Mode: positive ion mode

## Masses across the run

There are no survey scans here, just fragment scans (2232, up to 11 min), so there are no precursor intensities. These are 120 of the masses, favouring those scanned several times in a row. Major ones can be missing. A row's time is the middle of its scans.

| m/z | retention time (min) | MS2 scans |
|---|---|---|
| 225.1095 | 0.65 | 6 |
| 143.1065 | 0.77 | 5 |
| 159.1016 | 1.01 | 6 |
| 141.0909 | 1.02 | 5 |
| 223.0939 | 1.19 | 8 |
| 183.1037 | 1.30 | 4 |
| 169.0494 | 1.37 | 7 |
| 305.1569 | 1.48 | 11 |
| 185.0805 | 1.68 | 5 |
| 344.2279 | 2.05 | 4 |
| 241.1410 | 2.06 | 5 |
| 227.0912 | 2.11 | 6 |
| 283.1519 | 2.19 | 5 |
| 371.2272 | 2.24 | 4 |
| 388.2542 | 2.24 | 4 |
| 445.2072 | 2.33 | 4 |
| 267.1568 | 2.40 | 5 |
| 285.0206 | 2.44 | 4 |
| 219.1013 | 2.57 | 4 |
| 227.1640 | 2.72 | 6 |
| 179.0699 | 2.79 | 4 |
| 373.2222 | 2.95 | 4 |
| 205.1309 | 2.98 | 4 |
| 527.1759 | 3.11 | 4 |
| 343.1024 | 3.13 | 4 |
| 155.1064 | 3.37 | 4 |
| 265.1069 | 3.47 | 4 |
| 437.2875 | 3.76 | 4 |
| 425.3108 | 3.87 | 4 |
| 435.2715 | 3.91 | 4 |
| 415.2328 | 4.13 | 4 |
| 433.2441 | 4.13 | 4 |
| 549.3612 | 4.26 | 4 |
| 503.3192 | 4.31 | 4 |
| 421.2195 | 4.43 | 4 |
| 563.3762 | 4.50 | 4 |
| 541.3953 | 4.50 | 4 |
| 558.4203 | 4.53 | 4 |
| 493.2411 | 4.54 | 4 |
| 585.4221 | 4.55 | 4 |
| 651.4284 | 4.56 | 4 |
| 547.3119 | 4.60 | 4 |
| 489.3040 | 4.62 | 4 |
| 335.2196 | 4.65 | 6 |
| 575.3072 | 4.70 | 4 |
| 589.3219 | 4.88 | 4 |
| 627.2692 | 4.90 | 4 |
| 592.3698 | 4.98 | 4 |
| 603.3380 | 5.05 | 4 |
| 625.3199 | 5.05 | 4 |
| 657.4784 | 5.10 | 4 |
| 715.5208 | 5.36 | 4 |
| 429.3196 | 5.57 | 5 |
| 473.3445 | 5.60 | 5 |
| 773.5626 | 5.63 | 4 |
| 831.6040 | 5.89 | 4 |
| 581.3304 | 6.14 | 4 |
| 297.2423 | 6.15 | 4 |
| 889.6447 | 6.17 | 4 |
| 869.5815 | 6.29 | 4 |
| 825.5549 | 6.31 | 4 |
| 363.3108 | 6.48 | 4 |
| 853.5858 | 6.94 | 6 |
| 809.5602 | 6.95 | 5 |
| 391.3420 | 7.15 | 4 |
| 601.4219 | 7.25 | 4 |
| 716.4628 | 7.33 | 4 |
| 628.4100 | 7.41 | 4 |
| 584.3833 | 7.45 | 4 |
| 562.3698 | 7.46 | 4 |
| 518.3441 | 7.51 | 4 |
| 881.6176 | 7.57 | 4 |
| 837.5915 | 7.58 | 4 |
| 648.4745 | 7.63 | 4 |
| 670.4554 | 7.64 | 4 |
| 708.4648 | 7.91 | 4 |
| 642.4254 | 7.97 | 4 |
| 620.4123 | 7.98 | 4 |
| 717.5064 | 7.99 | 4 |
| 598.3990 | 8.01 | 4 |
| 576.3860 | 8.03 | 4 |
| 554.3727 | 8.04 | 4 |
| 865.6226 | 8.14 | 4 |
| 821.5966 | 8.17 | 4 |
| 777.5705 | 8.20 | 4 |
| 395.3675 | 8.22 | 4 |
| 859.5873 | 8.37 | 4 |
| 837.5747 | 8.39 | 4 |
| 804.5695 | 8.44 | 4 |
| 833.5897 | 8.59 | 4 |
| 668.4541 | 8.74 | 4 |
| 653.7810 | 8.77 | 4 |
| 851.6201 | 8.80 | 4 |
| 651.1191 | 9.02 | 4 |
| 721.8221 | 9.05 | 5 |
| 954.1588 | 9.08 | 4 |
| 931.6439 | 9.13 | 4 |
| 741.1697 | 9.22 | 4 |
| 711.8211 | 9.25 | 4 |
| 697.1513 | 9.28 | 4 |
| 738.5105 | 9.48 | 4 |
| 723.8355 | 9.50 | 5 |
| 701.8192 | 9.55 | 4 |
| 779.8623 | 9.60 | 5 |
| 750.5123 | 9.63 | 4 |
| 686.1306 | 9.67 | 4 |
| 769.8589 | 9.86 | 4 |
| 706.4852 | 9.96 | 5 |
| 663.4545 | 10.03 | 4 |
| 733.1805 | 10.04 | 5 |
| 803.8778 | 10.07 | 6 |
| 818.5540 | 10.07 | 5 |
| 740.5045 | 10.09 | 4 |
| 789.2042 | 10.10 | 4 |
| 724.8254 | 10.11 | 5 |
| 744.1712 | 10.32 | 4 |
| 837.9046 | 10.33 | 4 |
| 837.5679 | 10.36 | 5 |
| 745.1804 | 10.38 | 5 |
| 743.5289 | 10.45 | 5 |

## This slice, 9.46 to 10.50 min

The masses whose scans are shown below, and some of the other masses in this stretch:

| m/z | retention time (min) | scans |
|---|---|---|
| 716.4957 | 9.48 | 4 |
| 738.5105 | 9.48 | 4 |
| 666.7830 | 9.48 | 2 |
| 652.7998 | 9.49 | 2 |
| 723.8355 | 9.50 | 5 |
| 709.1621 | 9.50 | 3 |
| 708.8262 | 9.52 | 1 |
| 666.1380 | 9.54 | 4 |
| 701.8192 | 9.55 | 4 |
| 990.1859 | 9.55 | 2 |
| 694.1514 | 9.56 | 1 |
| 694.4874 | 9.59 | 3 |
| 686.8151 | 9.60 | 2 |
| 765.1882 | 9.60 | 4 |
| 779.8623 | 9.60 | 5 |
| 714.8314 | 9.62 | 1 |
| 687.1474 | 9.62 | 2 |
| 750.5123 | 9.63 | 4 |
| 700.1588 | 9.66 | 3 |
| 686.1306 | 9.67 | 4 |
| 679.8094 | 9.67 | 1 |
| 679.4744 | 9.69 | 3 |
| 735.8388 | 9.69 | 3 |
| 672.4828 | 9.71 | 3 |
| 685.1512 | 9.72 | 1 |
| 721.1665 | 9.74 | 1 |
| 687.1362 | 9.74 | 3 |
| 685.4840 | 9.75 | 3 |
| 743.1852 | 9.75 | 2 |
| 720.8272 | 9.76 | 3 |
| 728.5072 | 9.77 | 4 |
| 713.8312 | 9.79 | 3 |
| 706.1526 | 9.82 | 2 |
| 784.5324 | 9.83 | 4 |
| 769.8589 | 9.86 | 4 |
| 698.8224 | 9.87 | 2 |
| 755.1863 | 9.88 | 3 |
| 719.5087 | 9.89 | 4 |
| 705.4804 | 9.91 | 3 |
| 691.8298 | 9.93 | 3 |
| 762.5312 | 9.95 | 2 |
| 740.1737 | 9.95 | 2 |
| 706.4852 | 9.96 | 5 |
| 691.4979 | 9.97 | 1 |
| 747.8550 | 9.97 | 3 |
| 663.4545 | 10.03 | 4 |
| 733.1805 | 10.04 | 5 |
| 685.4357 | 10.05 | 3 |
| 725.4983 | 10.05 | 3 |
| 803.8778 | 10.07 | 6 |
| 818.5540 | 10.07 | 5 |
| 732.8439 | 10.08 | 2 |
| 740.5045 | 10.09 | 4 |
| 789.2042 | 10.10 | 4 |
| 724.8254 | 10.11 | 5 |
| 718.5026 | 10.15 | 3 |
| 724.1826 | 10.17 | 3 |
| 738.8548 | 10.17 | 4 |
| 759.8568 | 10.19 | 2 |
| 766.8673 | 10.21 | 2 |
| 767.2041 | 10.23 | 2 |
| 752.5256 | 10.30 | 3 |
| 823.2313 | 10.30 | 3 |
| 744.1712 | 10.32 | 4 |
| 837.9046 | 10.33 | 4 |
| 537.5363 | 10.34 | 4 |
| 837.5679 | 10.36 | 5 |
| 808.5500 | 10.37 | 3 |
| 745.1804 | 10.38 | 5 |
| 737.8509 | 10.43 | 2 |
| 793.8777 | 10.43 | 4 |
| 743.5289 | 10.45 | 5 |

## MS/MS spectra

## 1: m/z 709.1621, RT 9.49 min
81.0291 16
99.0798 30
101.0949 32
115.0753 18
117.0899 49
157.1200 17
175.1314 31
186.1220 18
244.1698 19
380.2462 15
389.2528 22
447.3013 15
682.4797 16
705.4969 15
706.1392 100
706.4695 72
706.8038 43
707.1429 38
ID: Small ions: 115.0753 C6H11O2+. No confident formula. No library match.

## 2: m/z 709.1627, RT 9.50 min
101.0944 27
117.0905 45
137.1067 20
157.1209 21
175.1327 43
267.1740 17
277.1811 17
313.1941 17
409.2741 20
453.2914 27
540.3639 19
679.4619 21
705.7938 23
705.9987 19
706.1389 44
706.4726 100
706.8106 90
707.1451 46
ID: Small ions: 137.1067 C8H13N2+. No confident formula. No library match.

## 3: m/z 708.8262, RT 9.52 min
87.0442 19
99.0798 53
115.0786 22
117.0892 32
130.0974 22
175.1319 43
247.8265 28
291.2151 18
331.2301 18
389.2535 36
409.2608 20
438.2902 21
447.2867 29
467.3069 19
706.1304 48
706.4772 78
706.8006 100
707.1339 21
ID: Small ions: 130.0974 C5H12N3O+, 87.0442 C4H7O2+. No confident formula. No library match.

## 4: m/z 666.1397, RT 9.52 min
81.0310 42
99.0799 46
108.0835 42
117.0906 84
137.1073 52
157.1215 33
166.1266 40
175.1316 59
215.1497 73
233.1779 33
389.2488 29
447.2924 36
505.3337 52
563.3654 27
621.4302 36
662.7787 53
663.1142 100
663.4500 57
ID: Small ions: 137.1073 C8H13N2+, 117.0906 C6H13O2+. No confident formula. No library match.

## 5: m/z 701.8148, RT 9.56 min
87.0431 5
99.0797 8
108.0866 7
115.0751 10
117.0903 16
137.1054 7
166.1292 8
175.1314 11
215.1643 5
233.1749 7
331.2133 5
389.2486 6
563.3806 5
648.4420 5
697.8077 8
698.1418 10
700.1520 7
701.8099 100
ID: Small ions: 115.0751 C6H11O2+. No confident formula. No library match.

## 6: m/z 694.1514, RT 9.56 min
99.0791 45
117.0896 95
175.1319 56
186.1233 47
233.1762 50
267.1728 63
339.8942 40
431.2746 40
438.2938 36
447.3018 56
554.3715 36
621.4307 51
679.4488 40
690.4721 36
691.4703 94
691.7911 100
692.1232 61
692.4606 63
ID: No confident formula. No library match.

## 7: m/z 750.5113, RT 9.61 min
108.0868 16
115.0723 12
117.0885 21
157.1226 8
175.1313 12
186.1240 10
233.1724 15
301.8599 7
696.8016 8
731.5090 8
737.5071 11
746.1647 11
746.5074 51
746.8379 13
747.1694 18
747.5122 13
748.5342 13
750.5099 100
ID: Small ions: 157.1226 C9H17O2+. No confident formula. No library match.

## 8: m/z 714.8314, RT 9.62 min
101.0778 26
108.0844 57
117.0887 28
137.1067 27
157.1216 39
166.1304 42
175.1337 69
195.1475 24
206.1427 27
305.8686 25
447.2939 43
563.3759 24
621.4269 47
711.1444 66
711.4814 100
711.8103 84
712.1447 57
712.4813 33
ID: Small ions: 137.1067 C8H13N2+. No confident formula. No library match.

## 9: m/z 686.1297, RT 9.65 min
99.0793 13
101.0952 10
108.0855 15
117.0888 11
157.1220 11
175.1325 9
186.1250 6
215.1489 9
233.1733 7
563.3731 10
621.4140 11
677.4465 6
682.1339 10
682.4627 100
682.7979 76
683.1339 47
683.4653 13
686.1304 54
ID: Small ions: 157.1220 C9H17O2+. No confident formula. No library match.

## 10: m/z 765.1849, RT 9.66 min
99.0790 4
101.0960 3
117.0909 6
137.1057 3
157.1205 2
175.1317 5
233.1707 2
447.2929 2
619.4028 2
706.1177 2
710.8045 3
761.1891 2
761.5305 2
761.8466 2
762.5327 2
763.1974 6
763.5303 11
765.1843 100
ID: Ion formula probably C32H38NaO20+.

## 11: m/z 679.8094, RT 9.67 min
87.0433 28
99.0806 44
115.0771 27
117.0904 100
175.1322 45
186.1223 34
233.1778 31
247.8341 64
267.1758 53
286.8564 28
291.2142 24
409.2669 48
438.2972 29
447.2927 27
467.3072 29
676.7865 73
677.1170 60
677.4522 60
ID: Small ions: 99.0806 C6H11O+, 87.0433 C4H7O2+. No confident formula. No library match.

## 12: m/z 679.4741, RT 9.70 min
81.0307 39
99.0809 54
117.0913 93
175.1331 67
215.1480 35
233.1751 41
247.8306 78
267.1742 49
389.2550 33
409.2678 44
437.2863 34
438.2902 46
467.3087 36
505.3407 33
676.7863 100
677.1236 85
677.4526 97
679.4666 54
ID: Small ions: 117.0913 C6H13O2+, 99.0809 C6H11O+. No confident formula. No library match.

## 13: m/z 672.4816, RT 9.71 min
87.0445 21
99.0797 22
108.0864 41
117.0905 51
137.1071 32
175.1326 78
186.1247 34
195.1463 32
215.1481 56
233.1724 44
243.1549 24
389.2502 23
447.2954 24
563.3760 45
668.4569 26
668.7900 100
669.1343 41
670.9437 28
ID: Small ions: 137.1071 C8H13N2+, 87.0445 C4H7O2+. No confident formula. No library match.

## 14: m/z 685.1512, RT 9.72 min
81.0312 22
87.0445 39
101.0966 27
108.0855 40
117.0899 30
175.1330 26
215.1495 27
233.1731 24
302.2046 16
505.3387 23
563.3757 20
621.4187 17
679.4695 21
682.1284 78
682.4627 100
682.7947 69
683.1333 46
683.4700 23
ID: Small ions: 101.0966 C6H13O+, 87.0445 C4H7O2+. No confident formula. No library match.

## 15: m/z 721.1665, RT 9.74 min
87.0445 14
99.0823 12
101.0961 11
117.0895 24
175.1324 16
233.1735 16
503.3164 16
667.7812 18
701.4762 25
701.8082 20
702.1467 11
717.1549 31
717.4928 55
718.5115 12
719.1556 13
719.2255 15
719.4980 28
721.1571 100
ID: Small ions: 101.0961 C6H13O+, 87.0445 C4H7O2+. No confident formula. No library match.

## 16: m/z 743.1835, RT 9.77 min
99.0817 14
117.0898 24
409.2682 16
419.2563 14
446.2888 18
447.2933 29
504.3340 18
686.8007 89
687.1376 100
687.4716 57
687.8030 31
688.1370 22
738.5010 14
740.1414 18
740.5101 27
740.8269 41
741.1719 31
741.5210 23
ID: No confident formula. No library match.

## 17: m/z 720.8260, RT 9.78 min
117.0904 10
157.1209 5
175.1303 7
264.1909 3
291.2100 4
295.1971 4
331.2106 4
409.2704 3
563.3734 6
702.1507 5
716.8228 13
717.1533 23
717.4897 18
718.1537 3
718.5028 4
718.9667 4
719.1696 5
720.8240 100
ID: No confident formula. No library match.

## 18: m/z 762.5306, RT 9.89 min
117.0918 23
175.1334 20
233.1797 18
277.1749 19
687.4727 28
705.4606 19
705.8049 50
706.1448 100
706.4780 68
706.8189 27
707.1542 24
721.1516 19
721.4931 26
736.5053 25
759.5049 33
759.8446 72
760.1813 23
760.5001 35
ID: Ion formula probably C40H77NO10P+. A better scan would help confirm this. Much of the strong signal is not assigned to this ion.

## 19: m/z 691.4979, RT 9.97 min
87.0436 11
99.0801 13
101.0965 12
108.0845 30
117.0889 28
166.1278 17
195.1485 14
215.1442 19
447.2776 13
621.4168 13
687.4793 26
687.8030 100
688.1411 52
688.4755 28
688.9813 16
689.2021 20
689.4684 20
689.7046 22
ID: Small ions: 101.0965 C6H13O+, 87.0436 C4H7O2+. No confident formula. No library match.

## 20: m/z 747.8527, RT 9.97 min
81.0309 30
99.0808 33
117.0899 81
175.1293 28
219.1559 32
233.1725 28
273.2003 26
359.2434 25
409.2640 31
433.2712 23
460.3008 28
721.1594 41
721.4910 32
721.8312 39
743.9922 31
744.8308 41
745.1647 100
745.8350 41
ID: Small ions: 99.0808 C6H11O+. No confident formula. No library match.

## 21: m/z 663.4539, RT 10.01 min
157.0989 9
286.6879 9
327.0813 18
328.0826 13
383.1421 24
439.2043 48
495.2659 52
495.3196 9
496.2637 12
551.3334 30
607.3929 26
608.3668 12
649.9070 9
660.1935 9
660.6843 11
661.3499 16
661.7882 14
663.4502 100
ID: [M+H]+ of C42H63O4P; a weak lead is Tris(2,4-di-tert-butylphenyl)phosphate, CC(C)(C)c1ccc(OP(=O)(Oc2ccc(C(C)(C)C)cc2C(C)(C)C)Oc2ccc(C(C)(C)C)cc2C(C)(C)C)c(C(C)(C)C)c1 or something close to it.

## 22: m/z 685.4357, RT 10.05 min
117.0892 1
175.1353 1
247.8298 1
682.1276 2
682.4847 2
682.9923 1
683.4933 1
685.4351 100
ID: Elutes with scan 21, and together they fit one molecule, C42H63O4P, as [M+H]+ there and [M+Na]+ here. The ion is then C42H63NaO4P+.

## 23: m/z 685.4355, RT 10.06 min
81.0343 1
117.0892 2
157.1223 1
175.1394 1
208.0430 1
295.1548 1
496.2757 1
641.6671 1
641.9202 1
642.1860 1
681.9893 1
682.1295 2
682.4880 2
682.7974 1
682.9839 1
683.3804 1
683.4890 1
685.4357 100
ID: Elutes with scan 21, and the two masses fit one molecule, C42H63O4P, as [M+H]+ there and [M+Na]+ here. That would make the ion C42H63NaO4P+.

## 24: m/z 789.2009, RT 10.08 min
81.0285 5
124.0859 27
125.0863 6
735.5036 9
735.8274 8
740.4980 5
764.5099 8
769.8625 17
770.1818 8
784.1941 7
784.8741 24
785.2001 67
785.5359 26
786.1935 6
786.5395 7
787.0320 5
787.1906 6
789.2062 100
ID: Small ions: 124.0859 C6H10N3+. No confident formula. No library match.

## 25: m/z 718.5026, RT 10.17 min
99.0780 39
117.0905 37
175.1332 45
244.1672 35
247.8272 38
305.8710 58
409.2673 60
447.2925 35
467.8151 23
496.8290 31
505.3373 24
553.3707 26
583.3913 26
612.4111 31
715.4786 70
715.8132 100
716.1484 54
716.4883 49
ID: Ion formula probably C38H73NO9P+.

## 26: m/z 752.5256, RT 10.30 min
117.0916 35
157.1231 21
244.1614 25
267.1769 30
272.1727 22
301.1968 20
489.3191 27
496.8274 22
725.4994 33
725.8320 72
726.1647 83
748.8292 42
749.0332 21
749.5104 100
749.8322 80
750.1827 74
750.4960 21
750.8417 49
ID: Ion formula probably C42H75NO8P+. A better scan would help confirm this. Much of the strong signal is not assigned to this ion.

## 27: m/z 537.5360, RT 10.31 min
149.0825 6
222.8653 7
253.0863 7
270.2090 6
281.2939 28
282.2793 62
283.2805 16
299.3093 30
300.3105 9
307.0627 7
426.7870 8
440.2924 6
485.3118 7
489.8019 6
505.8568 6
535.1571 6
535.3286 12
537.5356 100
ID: Likely formula C34H68N2O2 ([M+H]+, ion C34H69N2O2+).

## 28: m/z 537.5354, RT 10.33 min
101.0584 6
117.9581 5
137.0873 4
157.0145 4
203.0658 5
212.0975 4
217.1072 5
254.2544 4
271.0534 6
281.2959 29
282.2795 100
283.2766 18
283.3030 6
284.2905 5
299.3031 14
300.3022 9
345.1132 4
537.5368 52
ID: Ion formula probably C34H69N2O2+. A better scan would help confirm this. Confidence 0.82.
Structure candidates for C34H68N2O2 [M+H]+, most likely first: N-[2-(hexadecanoylamino)ethyl]hexadecanamide, CCCCCCCCCCCCCCCC(=O)NCCNC(=O)CCCCCCCCCCCCCCC, p=28%; 2-hexyl-N-[2-(2-hexyldecanoylamino)ethyl]decanamide, CCCCCCCCC(CCCCCC)C(=O)NCCNC(=O)C(CCCCCC)CCCCCCCC, p=7%; not listed, p=65%
Peaks: 281.2959 = C18H37N2+; 282.2795 = C18H36NO+; 537.5368 = precursor

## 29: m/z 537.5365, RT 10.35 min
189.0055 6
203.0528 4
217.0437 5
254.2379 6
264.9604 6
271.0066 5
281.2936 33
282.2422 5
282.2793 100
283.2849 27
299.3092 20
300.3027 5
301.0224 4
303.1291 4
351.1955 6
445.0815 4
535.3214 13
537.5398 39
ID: Ion formula probably C34H69N2O2+. A better scan would help confirm this. Confidence 0.90.
Structure candidates for C34H68N2O2 [M+H]+, most likely first: N-[2-(hexadecanoylamino)ethyl]hexadecanamide, CCCCCCCCCCCCCCCC(=O)NCCNC(=O)CCCCCCCCCCCCCCC, p=33%; 2-hexyl-N-[2-(2-hexyldecanoylamino)ethyl]decanamide, CCCCCCCCC(CCCCCC)C(=O)NCCNC(=O)C(CCCCCC)CCCCCCCC, p=5%; not listed, p=62%
Peaks: 281.2936 = C18H37N2+; 282.2422 = C17H32NO2+; 282.2793 = C18H36NO+; 537.5398 = precursor

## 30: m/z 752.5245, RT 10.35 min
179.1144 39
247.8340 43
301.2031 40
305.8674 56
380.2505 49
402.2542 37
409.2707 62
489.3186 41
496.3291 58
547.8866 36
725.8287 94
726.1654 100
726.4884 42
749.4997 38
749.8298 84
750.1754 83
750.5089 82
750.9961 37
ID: Ion formula probably C42H75NO8P+. A better scan would help confirm this.

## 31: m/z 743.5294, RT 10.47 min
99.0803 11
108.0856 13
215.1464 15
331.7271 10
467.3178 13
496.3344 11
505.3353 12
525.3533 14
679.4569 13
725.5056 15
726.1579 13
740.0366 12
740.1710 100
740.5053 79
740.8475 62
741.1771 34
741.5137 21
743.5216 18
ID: Small ions: 99.0803 C6H11O+. No confident formula. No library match.

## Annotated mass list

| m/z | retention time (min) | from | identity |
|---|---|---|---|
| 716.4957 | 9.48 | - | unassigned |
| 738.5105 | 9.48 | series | likely a PEG-type polymer or detergent, in a series 44.026 Da apart in neutral mass |
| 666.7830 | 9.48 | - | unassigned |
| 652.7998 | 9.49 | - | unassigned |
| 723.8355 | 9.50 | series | likely a PEG-type polymer or detergent, in a series 44.026 Da apart in neutral mass |
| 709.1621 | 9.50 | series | likely a PEG-type polymer or detergent, in a series 44.026 Da apart in neutral mass |
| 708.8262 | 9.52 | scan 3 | unassigned |
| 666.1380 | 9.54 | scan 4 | unassigned |
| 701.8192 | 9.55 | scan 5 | unassigned |
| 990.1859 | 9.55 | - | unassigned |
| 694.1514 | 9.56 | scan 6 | unassigned |
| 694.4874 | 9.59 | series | likely a PEG-type polymer or detergent, in a series 44.026 Da apart in neutral mass |
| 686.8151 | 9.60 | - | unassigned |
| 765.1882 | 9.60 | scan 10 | tentatively C32H38NaO20+, in a PEG-type series, so probably a contaminant |
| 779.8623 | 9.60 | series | likely a PEG-type polymer or detergent, in a series 44.026 Da apart in neutral mass |
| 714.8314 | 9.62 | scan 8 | unassigned |
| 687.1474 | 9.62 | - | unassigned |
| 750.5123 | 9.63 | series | likely a PEG-type polymer or detergent, in a series 44.026 Da apart in neutral mass |
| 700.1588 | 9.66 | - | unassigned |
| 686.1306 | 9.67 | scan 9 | unassigned |
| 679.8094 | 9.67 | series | likely a PEG-type polymer or detergent, in a series 44.026 Da apart in neutral mass |
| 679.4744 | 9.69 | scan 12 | unassigned |
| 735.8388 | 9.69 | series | likely a PEG-type polymer or detergent, in a series 44.026 Da apart in neutral mass |
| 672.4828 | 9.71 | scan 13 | unassigned |
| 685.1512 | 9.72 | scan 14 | unassigned |
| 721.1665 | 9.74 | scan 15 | unassigned |
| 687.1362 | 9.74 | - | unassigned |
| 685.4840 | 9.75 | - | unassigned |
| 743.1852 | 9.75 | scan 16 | unassigned |
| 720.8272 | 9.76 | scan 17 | unassigned |
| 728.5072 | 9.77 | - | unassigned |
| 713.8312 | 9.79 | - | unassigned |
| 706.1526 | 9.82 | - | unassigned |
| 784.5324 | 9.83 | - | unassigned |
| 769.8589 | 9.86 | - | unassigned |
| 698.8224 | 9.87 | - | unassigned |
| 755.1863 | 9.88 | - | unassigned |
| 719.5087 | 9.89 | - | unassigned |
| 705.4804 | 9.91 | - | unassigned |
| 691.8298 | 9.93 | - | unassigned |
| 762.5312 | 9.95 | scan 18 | tentatively C40H77NO10P+ (the spectrum may be mixed) |
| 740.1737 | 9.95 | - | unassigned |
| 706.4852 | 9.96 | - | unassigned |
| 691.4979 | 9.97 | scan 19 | unassigned |
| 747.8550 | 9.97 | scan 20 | unassigned |
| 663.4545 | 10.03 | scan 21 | tentatively Tris(2,4-di-tert-butylphenyl)phosphate or an isomer, C42H63O4P [M+H]+, usually a lab contaminant |
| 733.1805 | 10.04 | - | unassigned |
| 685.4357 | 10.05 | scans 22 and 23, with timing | probably [M+Na]+ of the molecule that gives 663.4545 (tentatively Tris(2,4-di-tert-butylphenyl)phosphate or an isomer), usually a lab contaminant |
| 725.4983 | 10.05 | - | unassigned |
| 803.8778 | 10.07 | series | likely a PEG-type polymer or detergent, in a series 44.026 Da apart in neutral mass |
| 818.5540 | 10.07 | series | likely a PEG-type polymer or detergent, in a series 44.026 Da apart in neutral mass |
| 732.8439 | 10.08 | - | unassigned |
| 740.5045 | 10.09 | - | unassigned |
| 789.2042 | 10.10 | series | likely a PEG-type polymer or detergent, in a series 44.026 Da apart in neutral mass |
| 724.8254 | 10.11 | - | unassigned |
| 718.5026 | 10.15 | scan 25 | tentatively C38H73NO9P+ |
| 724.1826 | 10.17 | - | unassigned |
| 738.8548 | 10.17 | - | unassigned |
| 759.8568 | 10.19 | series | likely a PEG-type polymer or detergent, in a series 44.026 Da apart in neutral mass |
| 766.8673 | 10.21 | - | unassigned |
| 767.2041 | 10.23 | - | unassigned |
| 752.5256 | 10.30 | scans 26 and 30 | tentatively C42H75NO8P+ (the spectrum may be mixed) |
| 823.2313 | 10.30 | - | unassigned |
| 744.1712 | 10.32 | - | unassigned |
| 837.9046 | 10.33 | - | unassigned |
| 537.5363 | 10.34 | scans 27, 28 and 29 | probably C34H68N2O2 [M+H]+ |
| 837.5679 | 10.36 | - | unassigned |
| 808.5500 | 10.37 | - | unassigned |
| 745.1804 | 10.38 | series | likely a PEG-type polymer or detergent, in a series 44.026 Da apart in neutral mass |
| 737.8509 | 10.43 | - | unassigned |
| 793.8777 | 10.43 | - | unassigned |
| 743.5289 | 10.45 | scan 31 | unassigned |

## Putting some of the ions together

- At 10.03 min, 2 masses probably come from one molecule, tentatively Tris(2,4-di-tert-butylphenyl)phosphate or an isomer (C42H63O4P), usually a lab contaminant: 663.4545 [M+H]+ and 685.4357 [M+Na]+.